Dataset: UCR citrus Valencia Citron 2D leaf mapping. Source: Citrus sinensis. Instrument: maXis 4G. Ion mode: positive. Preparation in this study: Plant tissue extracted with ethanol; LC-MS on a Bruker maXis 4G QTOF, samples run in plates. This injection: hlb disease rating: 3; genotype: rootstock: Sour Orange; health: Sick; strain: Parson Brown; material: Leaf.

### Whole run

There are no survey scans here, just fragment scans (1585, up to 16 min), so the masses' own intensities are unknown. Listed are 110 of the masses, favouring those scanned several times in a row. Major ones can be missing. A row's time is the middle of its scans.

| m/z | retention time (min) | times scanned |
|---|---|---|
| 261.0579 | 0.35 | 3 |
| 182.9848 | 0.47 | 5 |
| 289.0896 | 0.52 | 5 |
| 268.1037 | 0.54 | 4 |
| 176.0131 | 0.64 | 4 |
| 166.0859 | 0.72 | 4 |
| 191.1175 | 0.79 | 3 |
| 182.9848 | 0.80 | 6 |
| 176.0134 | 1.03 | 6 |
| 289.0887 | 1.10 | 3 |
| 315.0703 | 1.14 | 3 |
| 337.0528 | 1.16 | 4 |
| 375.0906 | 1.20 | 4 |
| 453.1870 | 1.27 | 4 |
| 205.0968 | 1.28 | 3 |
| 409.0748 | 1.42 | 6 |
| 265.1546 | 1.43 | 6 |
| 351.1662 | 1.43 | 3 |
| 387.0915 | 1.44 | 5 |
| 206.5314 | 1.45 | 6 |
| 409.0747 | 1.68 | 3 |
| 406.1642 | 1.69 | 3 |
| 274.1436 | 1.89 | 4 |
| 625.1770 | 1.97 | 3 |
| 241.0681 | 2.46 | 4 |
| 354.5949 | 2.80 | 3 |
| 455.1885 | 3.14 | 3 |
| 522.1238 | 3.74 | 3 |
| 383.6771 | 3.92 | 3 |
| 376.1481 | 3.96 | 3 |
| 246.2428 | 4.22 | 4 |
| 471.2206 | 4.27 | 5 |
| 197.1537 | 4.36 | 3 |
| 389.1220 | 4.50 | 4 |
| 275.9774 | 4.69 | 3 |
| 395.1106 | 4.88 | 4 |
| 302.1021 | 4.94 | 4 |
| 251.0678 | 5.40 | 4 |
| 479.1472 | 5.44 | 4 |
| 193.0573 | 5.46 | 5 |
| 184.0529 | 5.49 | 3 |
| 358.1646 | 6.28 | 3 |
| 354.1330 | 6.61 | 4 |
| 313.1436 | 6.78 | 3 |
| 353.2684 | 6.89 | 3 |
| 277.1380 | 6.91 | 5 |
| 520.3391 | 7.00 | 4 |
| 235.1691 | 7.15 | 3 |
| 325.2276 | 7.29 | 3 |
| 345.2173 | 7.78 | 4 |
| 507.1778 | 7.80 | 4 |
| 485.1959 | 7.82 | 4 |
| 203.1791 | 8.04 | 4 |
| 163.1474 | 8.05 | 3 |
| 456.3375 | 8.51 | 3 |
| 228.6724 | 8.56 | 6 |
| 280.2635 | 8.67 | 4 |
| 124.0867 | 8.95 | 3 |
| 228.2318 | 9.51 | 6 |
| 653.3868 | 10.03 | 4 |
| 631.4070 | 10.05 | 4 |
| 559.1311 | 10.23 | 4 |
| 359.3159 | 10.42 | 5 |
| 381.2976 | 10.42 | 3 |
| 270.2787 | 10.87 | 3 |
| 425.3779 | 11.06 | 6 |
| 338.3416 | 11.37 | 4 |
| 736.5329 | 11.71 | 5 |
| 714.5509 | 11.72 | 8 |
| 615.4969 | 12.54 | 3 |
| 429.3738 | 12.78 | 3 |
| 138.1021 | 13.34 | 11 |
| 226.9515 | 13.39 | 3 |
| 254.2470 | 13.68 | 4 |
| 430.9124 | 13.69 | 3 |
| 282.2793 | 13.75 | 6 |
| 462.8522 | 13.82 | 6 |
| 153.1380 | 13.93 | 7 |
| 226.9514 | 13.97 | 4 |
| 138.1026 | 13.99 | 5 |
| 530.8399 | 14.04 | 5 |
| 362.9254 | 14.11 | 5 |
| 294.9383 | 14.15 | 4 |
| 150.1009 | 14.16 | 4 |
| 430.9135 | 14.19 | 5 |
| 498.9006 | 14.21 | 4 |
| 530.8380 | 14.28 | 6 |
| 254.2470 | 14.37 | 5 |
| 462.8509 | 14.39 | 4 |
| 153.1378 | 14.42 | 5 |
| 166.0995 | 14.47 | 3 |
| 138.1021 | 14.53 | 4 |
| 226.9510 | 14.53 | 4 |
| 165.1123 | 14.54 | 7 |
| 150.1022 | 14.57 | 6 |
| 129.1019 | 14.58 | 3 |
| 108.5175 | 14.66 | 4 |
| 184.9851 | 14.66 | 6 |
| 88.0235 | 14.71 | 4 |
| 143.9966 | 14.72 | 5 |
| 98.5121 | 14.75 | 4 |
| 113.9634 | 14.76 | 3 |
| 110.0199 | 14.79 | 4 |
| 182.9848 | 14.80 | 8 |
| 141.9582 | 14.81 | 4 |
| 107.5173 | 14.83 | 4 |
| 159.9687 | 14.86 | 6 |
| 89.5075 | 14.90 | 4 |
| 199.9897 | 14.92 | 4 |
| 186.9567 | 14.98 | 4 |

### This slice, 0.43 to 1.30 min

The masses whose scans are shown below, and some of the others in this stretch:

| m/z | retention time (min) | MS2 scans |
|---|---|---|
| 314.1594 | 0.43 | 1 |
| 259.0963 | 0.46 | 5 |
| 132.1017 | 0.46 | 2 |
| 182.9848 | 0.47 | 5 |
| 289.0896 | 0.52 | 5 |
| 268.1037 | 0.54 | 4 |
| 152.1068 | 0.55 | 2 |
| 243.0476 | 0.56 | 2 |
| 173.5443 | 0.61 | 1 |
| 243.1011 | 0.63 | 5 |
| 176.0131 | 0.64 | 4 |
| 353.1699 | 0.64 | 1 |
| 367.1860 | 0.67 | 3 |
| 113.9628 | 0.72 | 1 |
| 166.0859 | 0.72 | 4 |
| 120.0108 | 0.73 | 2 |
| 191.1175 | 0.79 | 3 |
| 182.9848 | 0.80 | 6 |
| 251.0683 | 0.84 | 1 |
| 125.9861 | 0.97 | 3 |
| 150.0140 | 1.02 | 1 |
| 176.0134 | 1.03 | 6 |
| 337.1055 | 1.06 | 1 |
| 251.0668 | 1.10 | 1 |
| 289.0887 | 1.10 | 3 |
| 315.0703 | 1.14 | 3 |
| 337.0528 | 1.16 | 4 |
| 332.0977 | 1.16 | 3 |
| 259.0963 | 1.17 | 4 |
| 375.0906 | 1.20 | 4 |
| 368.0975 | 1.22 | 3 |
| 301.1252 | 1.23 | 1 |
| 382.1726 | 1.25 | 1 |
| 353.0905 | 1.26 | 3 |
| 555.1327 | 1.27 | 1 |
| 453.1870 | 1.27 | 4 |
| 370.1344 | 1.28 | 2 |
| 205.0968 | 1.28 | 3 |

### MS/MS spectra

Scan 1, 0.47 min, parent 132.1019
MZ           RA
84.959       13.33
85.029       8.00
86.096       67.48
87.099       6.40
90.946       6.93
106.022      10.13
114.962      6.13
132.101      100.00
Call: C6H14NO2+; most likely C6H13NO2 as [M+H]+. No structure assigned. Likely class: Carboxylic acids and derivatives. A better scan would help confirm this.
Candidates for C6H13NO2 [M+H]+, with the chance of each: Isoleucine, CCC(C)C(N)C(=O)O, p=0.18; Leucine, CC(C)CC(N)C(=O)O, p=0.04; not listed, p=0.78

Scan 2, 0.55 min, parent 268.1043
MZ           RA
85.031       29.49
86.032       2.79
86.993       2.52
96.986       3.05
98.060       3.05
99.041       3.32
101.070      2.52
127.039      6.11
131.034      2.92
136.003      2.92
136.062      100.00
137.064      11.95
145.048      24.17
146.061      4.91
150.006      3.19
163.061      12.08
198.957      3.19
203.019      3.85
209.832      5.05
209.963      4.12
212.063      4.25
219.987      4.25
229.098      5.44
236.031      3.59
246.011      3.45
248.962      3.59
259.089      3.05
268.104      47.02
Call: [M+H]+ of C10H13N5O4; a weak lead is Adenosine, Nc1ncnc2c1ncn2C1OC(CO)C(O)C1O or something close to it. A better scan would help confirm this.
Candidates for C10H13N5O4 [M+H]+, with the chance of each: Adenosine, Nc1ncnc2c1ncn2C1OC(CO)C(O)C1O, p=0.23; 2-(hydroxymethyl)-5-(2-imino-1H-purin-9-yl)oxolane-3,4-diol, N=c1nc2c(c[nH]1)ncn2C1OC(CO)C(O)C1O, p=0.06; 2-(6-aminopurin-9-yl)-5-(hydroxymethyl)oxolane-2,4-diol, Nc1ncnc2c1ncn2C1(O)CC(O)C(CO)O1, p=0.04; Nc1nncc2c1ncn2C1OC(CO)C(O)C1O, p=0.03; not listed, p=0.64

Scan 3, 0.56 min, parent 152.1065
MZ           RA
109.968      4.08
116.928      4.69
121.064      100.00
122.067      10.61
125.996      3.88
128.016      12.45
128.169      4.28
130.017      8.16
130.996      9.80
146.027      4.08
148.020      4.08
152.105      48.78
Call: Composition C9H14NO+; not identified further. A better scan would help confirm this.

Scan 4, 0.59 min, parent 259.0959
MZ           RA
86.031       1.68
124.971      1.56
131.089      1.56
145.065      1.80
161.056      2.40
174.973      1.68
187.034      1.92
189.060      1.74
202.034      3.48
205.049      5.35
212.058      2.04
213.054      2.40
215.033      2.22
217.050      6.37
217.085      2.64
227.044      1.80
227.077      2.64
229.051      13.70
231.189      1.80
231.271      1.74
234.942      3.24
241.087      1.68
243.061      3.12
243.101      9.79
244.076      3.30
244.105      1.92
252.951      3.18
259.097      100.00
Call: Composition C15H15O4+; not identified further.

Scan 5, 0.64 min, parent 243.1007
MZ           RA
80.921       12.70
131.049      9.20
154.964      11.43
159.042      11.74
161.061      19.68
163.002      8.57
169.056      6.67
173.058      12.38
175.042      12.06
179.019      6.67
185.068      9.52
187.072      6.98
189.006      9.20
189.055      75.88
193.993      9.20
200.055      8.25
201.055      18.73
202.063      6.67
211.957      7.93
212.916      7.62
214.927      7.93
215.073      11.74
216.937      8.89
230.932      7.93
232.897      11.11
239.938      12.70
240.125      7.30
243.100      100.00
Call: Composition C15H15O3+; not identified further.

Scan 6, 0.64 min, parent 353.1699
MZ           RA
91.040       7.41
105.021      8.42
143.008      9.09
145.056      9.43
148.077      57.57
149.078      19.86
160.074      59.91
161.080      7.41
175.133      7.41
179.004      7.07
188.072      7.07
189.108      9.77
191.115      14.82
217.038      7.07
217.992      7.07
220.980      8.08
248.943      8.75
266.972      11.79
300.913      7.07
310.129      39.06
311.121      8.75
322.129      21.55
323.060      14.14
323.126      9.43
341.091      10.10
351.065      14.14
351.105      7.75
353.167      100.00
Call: [M+H]+ of C17H24N2O6; a weak lead is CNCCc1c[nH]c2ccc(OC3OC(CO)C(O)C(O)C3O)cc12 or something close to it. A better scan would help confirm this.

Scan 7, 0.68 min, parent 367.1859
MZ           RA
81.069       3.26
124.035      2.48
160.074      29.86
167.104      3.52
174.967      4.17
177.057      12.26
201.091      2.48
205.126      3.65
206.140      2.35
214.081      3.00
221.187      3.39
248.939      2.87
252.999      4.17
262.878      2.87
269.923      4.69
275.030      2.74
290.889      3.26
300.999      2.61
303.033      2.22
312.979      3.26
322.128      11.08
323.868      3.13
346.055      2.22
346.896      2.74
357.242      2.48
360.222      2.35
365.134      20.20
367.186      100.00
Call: C18H27N2O6+; most likely C18H26N2O6 as [M+H]+. No structure assigned. A better scan would help confirm this.
Candidates for C18H26N2O6 [M+H]+, with the chance of each: CN(C)CCc1c[nH]c2ccc(OC3OC(CO)C(O)C(O)C3O)cc12, p=0.48; CN(C)CCc1c[nH]c2cc(OC3OC(CO)C(O)C(O)C3O)ccc12, p=0.17; not listed, p=0.35

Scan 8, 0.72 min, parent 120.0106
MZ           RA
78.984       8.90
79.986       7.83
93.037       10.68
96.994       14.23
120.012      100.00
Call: Tentative composition C3H6NO2S+. A better scan would help confirm this.

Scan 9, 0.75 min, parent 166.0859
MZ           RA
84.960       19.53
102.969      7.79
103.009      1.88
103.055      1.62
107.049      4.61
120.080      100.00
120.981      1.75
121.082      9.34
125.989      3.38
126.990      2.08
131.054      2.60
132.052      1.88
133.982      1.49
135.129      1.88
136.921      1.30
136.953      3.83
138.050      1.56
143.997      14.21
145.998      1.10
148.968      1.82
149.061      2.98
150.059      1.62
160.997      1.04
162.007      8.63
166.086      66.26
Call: Best structure, with high confidence: Phenylalanine, NC(Cc1ccccc1)C(=O)O (C9H11NO2, [M+H]+). Likely class: Carboxylic acids and derivatives. A better scan would help confirm this.
Candidates for C9H11NO2 [M+H]+, with the chance of each: Phenylalanine, NC(Cc1ccccc1)C(=O)O, p=0.91; not listed, p=0.09

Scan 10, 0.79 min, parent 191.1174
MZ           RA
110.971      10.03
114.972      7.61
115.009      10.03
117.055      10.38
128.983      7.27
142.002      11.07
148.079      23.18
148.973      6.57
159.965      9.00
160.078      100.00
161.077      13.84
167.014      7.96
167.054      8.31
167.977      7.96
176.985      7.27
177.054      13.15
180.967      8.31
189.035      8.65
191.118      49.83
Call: C11H15N2O+; most likely C11H14N2O as [M+H]+. No structure assigned. Some main peaks are unassigned, so the spectrum may be mixed.

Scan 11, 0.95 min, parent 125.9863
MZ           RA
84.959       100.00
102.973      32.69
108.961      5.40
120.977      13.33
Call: Reads as calcium adduct ion (CaC3H4NO2+).

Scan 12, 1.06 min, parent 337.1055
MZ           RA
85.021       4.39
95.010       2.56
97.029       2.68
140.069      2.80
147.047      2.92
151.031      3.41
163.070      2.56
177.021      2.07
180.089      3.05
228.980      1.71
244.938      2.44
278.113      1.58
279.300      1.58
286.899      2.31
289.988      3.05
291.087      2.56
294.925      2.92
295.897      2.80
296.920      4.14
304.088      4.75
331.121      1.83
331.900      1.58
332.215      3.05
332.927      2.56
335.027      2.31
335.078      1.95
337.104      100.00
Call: Tentative composition C18H18NaO5+. Another ion of the same compound would help confirm this.

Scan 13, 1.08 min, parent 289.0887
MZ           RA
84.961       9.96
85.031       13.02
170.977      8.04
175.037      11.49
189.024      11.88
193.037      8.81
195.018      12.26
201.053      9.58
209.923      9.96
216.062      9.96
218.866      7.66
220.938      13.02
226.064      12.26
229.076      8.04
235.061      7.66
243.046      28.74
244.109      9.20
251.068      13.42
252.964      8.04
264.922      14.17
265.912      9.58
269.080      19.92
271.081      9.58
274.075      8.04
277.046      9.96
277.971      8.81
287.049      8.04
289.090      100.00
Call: Mass differences fit HF to 269.080, C2H6O to 243.046.

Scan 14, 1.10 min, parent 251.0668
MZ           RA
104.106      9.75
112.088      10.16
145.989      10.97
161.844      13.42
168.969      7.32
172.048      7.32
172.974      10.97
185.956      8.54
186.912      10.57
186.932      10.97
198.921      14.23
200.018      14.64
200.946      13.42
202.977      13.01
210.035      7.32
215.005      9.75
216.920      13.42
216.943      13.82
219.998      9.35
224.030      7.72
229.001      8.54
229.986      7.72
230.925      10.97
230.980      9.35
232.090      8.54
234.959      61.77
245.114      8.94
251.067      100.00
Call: Composition C14H12NaO3+; not identified further. Another ion of the same compound would help confirm this. Some main peaks are unassigned, so the spectrum may be mixed.

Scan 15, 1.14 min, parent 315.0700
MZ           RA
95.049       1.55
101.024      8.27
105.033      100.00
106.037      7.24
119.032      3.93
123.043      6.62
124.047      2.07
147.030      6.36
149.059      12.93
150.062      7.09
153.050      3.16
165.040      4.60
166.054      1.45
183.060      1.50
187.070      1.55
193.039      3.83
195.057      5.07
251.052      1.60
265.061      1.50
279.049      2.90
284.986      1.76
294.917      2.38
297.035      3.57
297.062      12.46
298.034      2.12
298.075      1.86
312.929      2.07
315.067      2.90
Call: [M+H]+ of C13H14O9; best candidate, uncertain: 2-benzoyloxy-3,4,5-trihydroxyhexanedioic acid, O=C(OC(C(=O)O)C(O)C(O)C(O)C(=O)O)c1ccccc1.
Candidates for C13H14O9 [M+H]+, with the chance of each: 2-benzoyloxy-3,4,5-trihydroxyhexanedioic acid, O=C(OC(C(=O)O)C(O)C(O)C(O)C(=O)O)c1ccccc1, p=0.62; not listed, p=0.38

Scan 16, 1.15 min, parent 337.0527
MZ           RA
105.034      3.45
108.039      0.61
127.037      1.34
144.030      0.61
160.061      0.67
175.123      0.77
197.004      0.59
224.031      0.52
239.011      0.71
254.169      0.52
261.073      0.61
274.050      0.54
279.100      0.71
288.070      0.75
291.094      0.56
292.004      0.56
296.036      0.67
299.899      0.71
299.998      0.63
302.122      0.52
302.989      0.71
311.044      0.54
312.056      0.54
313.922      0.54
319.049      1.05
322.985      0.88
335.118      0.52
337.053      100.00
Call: Comes out with scan 15, and together they fit one molecule, C13H14O9, as [M+H]+ there and [M+Na]+ here. So this ion is probably C13H14NaO9+.

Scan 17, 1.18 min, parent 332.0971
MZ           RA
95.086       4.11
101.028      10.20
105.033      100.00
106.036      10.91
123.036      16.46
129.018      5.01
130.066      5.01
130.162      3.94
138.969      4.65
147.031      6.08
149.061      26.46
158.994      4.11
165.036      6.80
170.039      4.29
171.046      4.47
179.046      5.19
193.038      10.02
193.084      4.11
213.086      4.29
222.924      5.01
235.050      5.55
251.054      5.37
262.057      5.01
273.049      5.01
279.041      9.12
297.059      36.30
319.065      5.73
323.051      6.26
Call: Comes out with scan 15, and the two masses fit one molecule, C13H14O9, as [M+H]+ there and [M+NH4]+ here. That would make the ion C13H18NO9+.
Candidates for C13H14O9 [M+NH4]+, with the chance of each: 2-benzoyloxy-3,4,5-trihydroxyhexanedioic acid, O=C(OC(C(=O)O)C(O)C(O)C(O)C(=O)O)c1ccccc1, p=0.45; O=C(OC(C(O)C(=O)O)C(O)C(O)C(=O)O)c1ccccc1 (in silico), p=0.04; not listed, p=0.51

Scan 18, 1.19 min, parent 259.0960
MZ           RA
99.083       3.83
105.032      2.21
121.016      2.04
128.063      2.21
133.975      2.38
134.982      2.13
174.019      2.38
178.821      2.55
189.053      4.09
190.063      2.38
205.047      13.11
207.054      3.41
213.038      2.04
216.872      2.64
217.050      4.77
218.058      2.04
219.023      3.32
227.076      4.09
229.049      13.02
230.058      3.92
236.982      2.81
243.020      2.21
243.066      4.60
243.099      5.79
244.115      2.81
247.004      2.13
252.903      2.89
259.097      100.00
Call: Tentative formulas, best first: C15H15O4+, score 0.77. If right, neutral C15H14O4, [M+H]+. Mass differences fit C3H6 to 217.050.

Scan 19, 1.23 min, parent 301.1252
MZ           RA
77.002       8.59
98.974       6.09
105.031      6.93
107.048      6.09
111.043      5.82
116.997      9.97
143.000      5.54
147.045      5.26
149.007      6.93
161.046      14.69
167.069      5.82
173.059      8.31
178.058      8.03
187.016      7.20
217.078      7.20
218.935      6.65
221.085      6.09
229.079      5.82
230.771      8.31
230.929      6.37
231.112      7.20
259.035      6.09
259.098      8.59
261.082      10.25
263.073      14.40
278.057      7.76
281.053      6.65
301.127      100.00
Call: Tentative composition C14H21O7+. A better scan would help confirm this.

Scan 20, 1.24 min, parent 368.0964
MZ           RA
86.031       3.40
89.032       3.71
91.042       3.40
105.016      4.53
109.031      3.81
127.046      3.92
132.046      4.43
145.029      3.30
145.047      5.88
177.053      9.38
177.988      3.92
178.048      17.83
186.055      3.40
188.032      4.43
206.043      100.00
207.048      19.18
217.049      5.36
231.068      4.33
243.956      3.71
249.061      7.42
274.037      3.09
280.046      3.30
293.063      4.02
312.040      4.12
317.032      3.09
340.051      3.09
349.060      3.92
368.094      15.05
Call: C16H18NO9+; most likely C16H17NO9 as [M+H]+. No structure assigned. A better scan would help confirm this.
Candidates for C16H17NO9 [M+H]+, with the chance of each: Xanthurenate-8-O-glucoside, O=C(O)c1cc(O)c2cccc(OC3OC(CO)C(O)C(O)C3O)c2n1, p=0.17; O=C(O)c1cc(OC2OC(CO)C(O)C(O)C2O)c2cccc(O)c2n1, p=0.03; not listed, p=0.80

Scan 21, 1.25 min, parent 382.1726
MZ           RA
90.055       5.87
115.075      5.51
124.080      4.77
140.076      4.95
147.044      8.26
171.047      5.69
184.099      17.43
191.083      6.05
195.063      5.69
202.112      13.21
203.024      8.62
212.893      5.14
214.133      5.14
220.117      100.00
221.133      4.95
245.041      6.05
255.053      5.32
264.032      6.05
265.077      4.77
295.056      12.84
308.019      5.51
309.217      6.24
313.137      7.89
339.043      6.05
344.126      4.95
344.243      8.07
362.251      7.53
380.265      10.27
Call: [M+H]+ of C16H23N5O6; a weak lead is Zeatin-o-glucoside, CC(=CCNc1ncnc2nc[nH]c12)COC1OC(CO)C(O)C(O)C1O or something close to it.

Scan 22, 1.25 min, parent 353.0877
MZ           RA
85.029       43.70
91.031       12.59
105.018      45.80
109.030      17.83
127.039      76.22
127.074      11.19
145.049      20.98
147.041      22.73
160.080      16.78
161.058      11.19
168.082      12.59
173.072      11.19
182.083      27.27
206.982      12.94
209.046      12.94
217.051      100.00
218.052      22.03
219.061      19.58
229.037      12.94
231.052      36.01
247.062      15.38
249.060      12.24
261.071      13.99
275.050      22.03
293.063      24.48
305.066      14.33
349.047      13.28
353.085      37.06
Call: Tentative composition C16H17O9+. A better scan would help confirm this.

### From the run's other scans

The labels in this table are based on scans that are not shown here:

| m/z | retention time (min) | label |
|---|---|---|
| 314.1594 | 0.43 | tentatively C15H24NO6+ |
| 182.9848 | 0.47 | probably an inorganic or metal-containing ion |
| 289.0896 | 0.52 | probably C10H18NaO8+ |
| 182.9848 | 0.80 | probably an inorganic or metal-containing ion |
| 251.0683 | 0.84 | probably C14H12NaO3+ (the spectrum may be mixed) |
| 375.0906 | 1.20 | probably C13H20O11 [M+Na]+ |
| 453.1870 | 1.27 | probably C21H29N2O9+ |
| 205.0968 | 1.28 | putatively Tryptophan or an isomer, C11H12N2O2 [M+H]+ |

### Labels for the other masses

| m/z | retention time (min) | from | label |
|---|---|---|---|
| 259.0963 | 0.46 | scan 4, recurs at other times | probably C15H15O4+ (perhaps background, or a peak's tail) |
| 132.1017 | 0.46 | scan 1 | probably C6H13NO2 [M+H]+ |
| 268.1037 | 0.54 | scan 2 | tentatively Adenosine or an isomer, C10H13N5O4 [M+H]+ |
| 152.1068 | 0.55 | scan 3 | probably C9H14NO+ |
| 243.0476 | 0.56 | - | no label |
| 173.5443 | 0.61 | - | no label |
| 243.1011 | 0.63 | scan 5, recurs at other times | probably C15H15O3+ (perhaps background, or a peak's tail) |
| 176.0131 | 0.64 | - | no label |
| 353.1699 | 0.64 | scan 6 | tentatively CNCCc1c[nH]c2ccc(OC3OC(CO)C(O)C(O)C3O)cc12 or an isomer, C17H24N2O6 [M+H]+ |
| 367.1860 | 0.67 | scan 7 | probably C18H26N2O6 [M+H]+ |
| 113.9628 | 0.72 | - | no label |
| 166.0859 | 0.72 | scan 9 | likely Phenylalanine, C9H11NO2 [M+H]+ |
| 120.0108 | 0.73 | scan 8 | tentatively C3H6NO2S+ |
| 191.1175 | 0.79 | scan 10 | probably C11H14N2O [M+H]+ (the spectrum may be mixed) |
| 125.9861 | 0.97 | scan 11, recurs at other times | probably a calcium adduct ion (perhaps background, or a peak's tail) |
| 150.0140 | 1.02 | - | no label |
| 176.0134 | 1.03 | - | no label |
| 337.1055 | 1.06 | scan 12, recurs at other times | tentatively C18H18NaO5+ (perhaps background, or a peak's tail) |
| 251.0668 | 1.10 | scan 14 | probably C14H12NaO3+ (the spectrum may be mixed) |
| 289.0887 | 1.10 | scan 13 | no label |
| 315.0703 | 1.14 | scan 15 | tentatively 2-benzoyloxy-3,4,5-trihydroxyhexanedioic acid, C13H14O9 [M+H]+ |
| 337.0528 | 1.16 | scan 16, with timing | probably [M+Na]+ of the molecule that gives 315.0703 (C13H14O9) |
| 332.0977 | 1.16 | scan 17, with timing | probably [M+NH4]+ of the molecule that gives 315.0703 (C13H14O9) |
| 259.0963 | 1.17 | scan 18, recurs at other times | no label (perhaps background, or a peak's tail) |
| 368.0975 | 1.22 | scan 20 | probably C16H17NO9 [M+H]+ |
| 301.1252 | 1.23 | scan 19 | tentatively C14H21O7+ |
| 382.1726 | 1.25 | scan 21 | tentatively Zeatin-o-glucoside or an isomer, C16H23N5O6 [M+H]+ |
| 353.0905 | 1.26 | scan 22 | tentatively C16H17O9+ |
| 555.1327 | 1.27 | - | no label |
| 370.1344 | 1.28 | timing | probably [M+NH4]+ of the molecule that gives 375.0906 (C13H20O11) |

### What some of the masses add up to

- At 1.14 min, 3 masses probably come from one molecule, tentatively 2-benzoyloxy-3,4,5-trihydroxyhexanedioic acid (C13H14O9): 315.0703 [M+H]+, 337.0528 [M+Na]+ and 332.0977 [M+NH4]+.
- At 1.20 min, 2 masses probably come from one molecule, C13H20O11: 375.0906 [M+Na]+ and 370.1344 [M+NH4]+.